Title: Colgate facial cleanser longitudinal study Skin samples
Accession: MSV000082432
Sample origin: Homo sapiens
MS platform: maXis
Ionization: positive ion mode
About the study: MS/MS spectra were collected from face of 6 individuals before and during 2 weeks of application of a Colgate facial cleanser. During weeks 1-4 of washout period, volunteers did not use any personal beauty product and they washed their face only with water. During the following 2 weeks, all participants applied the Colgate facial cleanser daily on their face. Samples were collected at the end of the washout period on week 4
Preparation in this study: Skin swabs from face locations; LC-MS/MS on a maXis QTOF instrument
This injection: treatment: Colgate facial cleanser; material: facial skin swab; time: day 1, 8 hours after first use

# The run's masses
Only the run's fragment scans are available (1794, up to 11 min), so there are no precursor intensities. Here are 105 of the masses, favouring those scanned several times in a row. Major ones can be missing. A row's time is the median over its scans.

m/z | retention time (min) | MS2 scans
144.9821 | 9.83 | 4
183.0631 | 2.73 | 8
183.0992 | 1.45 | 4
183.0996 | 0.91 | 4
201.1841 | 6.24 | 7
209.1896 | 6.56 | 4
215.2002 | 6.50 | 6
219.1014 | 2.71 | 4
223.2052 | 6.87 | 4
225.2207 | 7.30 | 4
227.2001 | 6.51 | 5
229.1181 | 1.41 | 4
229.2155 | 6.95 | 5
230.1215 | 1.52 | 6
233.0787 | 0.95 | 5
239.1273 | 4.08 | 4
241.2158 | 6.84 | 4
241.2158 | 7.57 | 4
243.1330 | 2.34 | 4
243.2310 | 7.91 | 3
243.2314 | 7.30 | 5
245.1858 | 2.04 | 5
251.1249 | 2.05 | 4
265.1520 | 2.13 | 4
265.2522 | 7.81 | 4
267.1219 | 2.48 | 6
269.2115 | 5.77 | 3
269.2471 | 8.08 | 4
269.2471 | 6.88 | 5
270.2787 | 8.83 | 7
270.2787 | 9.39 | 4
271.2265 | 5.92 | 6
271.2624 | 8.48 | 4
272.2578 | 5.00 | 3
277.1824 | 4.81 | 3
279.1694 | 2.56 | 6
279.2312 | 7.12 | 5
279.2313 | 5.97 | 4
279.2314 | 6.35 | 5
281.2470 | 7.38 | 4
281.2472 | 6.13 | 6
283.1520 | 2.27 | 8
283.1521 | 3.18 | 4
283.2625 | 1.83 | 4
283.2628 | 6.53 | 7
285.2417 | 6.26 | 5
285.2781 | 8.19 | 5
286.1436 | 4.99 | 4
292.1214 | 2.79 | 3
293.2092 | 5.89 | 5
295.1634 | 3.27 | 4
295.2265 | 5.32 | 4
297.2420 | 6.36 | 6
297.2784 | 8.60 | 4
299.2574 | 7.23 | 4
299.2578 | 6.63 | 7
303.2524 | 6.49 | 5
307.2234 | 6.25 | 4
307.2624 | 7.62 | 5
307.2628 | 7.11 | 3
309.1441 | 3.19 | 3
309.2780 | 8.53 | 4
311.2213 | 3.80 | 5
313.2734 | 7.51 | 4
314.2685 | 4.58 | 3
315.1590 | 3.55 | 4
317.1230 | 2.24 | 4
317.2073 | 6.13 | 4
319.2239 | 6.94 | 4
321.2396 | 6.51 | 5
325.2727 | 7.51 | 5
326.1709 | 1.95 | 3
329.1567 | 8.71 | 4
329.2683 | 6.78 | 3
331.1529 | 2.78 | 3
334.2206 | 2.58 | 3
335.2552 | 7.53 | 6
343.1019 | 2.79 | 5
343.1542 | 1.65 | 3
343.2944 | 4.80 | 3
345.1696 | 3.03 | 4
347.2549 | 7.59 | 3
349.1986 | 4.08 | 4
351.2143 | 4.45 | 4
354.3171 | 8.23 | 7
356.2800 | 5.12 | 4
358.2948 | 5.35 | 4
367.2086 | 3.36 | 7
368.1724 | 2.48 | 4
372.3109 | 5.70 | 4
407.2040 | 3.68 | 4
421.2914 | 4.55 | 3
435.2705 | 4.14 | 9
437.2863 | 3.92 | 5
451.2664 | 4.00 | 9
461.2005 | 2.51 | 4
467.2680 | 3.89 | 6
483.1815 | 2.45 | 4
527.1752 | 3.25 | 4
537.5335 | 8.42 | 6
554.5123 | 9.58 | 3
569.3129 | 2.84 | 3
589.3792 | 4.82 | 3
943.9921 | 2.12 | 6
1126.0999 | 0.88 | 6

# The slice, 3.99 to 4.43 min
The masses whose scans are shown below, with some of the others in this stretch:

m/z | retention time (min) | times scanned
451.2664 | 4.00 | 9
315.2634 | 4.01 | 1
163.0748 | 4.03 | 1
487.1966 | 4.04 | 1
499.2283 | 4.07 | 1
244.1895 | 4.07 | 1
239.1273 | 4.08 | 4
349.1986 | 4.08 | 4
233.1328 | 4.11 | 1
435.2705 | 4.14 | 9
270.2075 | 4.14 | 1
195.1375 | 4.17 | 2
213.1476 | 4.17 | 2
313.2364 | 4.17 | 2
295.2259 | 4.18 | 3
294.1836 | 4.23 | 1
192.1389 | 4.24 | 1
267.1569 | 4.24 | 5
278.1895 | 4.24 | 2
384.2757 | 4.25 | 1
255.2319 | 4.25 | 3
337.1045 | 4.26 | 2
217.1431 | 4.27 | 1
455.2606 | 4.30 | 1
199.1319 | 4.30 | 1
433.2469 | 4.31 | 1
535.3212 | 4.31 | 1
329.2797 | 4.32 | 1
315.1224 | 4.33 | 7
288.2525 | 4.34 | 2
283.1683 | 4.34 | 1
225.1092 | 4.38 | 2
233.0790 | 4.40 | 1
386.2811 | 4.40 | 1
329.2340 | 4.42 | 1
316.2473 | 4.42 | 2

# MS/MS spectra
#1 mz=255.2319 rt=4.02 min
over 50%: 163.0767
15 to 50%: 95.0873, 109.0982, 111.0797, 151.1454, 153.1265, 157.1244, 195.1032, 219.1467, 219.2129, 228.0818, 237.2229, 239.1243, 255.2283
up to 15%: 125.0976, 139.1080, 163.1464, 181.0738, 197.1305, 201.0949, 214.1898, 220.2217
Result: Ion C16H31O2+, likely [M+H]+ of C16H30O2; structure open. Some main peaks are unassigned, so the spectrum may be mixed.

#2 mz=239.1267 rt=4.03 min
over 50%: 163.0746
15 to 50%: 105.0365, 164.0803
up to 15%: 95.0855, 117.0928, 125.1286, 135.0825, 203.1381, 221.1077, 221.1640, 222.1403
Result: Ion C13H19O4+, likely [M+H]+ of C13H18O4; structure open. Class: Benzene and substituted derivatives. A better scan would help confirm this.
Assigned peaks:
  163.0746 C10H11O2+ (loss of C3H8O2)
  95.0855 C7H11+ (loss of C6H8O4)
Candidates for C13H18O4 [M+H]+, with the chance of each:
  1-(2-hydroxypropoxy)propan-2-yl benzoate, CC(O)COCC(C)OC(=O)c1ccccc1, p=0.17
  1-(1-hydroxypropan-2-yloxy)propan-2-yl benzoate, CC(CO)OCC(C)OC(=O)c1ccccc1, p=0.08
  2-(2-hydroxypropoxy)propyl benzoate, CC(O)COC(C)COC(=O)c1ccccc1, p=0.08
  3-(3-hydroxypropoxy)propyl benzoate, O=C(OCCCOCCCO)c1ccccc1, p=0.05
  2-(1-hydroxypropan-2-yloxy)propyl benzoate, CC(CO)OC(C)COC(=O)c1ccccc1, p=0.04
  not listed, p=0.58

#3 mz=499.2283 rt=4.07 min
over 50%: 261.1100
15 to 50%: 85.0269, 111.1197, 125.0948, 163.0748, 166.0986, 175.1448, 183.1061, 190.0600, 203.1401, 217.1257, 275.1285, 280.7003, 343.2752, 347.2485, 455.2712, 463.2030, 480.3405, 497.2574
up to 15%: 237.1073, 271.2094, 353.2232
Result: Elutes with scan 2, and together they fit one molecule, C13H18O4, as [M+H]+ there and [2M+Na]+ here. The ion is then C26H36NaO8+.
Assigned peaks:
  275.1285 C16H19O4+
  203.1401 C12H20NaO+
  163.0748 C10H11O2+
  85.0269 C2H6NaO2+

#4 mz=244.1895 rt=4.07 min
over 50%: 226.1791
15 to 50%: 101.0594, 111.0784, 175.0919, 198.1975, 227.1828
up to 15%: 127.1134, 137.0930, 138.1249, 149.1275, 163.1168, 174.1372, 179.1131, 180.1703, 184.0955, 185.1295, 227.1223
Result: Ion C13H26NO3+, likely [M+H]+ of C13H25NO3; structure open.

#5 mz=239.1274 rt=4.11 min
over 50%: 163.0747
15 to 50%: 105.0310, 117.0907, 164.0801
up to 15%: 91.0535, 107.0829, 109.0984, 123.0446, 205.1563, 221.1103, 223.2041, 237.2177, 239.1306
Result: Ion C13H19O4+, likely [M+H]+ of C13H18O4; structure open. Class: Benzene and substituted derivatives.
Assigned peaks:
  163.0747 C10H11O2+ (loss of C3H8O2)
  117.0907 C6H13O2+ (loss of C7H6O2)
  91.0535 C7H7+ (loss of C6H12O4)

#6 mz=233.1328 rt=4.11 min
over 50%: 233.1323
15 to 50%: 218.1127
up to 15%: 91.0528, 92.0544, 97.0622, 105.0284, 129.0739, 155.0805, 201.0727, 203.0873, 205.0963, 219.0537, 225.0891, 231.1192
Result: Ion formula C18H17+; adduct and structure open. A better scan would help confirm this.

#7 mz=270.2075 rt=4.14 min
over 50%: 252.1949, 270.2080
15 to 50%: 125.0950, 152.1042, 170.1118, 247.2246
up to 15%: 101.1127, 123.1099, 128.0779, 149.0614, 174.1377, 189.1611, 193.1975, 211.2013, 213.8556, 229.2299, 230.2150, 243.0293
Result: Ion formula C15H28NO3+; adduct and structure open. A better scan would help confirm this.

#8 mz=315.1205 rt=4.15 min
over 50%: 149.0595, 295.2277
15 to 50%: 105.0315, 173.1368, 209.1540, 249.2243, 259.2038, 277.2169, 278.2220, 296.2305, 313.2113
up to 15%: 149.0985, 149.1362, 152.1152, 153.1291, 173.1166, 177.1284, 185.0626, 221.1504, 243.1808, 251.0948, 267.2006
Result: Ion formula probably C18H19O5+. A better scan would help confirm this. Some main peaks are unassigned, so the spectrum may be mixed.

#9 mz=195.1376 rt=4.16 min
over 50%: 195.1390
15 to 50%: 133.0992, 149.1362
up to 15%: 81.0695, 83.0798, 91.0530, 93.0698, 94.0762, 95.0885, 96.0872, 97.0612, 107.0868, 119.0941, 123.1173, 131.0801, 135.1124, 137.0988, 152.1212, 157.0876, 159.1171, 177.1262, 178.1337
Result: Ion formula C12H19O2+; adduct and structure open. A better scan would help confirm this.

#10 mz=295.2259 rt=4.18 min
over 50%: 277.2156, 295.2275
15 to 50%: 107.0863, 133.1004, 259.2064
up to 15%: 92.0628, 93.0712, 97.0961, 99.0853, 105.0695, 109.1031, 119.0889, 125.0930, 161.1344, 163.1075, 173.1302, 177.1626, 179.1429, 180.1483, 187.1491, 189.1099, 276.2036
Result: Ion formula C18H31O3+; adduct and structure open.

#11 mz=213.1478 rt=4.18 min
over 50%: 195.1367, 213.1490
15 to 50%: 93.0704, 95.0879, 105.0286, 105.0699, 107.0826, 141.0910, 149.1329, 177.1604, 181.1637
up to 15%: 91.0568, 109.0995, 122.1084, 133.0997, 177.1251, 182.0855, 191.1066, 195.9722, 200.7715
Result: Ion formula C12H21O3+; adduct and structure open.
Assigned peaks:
  213.1490 C12H21O3+ precursor
  195.1367 C12H19O2+ (loss of H2O)
  149.1329 C11H17+ (loss of CH2O2 + H2O)
  141.0910 C8H13O2+ (loss of C4H8O)
  133.0997 C10H13+
  105.0699 C8H9+
  93.0704 C7H9+ (loss of C5H12O3)

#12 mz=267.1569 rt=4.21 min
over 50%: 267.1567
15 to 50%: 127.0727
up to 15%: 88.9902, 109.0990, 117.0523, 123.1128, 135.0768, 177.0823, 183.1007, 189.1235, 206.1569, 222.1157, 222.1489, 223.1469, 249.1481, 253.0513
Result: Ion formula probably C13H24NaO4+. A better scan would help confirm this.

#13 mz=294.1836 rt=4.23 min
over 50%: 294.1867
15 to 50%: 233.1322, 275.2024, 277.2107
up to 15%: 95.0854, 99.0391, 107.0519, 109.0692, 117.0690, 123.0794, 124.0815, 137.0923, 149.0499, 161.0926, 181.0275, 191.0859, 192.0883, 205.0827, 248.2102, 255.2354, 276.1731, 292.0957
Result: Ion formula probably C20H24NO+.

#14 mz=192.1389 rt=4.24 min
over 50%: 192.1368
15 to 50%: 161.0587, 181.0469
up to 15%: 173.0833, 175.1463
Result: Ion formula C12H18NO+; adduct and structure open. A better scan would help confirm this.

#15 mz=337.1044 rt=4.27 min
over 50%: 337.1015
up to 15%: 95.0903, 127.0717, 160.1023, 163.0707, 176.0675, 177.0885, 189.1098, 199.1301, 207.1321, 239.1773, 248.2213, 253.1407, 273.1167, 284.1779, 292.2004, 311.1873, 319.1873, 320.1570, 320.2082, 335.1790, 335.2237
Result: Ion formula C18H18NaO5+; adduct and structure open. Another ion of the same compound would help confirm this.

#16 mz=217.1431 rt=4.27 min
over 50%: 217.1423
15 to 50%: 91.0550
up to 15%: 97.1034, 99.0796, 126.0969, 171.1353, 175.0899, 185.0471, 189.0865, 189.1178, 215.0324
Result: Ion formula probably C11H21O4+.

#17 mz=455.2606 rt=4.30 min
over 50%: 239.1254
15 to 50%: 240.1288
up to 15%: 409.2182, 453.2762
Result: Ion formula C22H40NaO8+; adduct and structure open.

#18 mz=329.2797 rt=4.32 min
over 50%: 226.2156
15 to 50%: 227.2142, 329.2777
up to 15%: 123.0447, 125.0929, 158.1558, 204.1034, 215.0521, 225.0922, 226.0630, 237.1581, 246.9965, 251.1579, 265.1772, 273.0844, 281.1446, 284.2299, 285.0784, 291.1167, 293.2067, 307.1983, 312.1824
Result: Ion C18H37N2O3+, likely [M+H]+ of C18H36N2O3; structure open. A better scan would help confirm this.
Assigned peaks:
  329.2777 C18H37N2O3+ precursor
  226.2156 C14H28NO+ (loss of C4H9NO2)
  123.0447 C7H7O2+

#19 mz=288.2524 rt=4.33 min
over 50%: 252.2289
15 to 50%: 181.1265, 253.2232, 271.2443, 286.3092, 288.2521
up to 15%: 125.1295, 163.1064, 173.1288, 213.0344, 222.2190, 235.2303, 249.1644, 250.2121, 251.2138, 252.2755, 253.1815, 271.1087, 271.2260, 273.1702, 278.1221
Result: Ion formula probably C16H34NO3+.

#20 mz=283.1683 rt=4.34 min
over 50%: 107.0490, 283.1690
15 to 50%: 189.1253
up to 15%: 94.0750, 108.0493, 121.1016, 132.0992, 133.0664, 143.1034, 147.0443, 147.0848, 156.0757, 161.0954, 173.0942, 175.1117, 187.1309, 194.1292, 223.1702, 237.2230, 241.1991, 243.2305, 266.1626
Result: Ion formula C19H23O2+; adduct and structure open.
Assigned peaks:
  283.1690 C19H23O2+ precursor
  175.1117 C12H15O+ (loss of C7H8O)
  161.0954 C11H13O+ (loss of C8H10O)
  147.0443 C9H7O2+ (loss of C10H16)
  121.1016 C9H13+ (loss of C10H10O2)
  107.0490 C7H7O+ (loss of C12H16O)

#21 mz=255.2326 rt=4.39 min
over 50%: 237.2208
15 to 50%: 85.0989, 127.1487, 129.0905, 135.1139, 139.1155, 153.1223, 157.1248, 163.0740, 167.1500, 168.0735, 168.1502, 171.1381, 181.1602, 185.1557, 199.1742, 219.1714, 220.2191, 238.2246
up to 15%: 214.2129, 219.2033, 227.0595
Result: Lipid FA 16:1 (C16H30O2, [M+H]+); chains and positions are not fixed. Some main peaks are unassigned, so the spectrum may be mixed.

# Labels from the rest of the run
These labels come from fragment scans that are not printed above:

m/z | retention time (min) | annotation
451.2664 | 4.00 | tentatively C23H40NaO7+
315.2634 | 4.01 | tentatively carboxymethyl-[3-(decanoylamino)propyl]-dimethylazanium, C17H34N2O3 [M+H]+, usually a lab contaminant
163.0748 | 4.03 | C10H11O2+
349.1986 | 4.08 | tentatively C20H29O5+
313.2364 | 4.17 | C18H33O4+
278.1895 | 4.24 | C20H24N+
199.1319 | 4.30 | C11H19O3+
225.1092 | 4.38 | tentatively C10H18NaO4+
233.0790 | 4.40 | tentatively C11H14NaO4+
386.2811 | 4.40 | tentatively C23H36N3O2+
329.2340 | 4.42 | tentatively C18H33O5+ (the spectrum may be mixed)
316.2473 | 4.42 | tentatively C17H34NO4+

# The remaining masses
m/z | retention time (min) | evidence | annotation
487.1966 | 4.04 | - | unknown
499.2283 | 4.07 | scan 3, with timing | probably [2M+Na]+ of the molecule that gives 239.1273 (C13H18O4)
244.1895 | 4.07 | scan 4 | probably C13H25NO3 [M+H]+
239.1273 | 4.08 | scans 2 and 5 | probably C13H18O4 [M+H]+
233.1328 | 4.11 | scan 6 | probably C18H17+
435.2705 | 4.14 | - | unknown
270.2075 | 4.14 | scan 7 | probably C15H28NO3+
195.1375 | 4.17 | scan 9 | probably C12H19O2+
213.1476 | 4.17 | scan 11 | C12H21O3+
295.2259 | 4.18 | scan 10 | probably C18H31O3+
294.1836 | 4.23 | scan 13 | tentatively C20H24NO+
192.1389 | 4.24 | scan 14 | probably C12H18NO+
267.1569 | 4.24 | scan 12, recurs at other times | tentatively C13H24NaO4+ (perhaps background, or a peak's tail)
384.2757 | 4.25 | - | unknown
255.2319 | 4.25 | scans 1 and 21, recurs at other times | likely FA 16:1, C16H30O2 [M+H]+ (the spectrum may be mixed) (perhaps background, or a peak's tail)
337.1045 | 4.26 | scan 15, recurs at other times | probably C18H18NaO5+ (perhaps background, or a peak's tail)
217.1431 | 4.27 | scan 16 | tentatively C11H21O4+
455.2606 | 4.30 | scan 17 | C22H40NaO8+
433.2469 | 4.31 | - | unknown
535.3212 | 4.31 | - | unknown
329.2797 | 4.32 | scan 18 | probably C18H36N2O3 [M+H]+
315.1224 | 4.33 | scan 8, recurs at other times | tentatively C18H19O5+ (the spectrum may be mixed) (perhaps background, or a peak's tail)
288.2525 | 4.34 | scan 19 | tentatively C16H34NO3+
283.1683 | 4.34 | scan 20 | C19H23O2+

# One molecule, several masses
- At 4.08 min, 2 masses probably come from one molecule, C13H18O4: 239.1273 [M+H]+ and 499.2283 [2M+Na]+.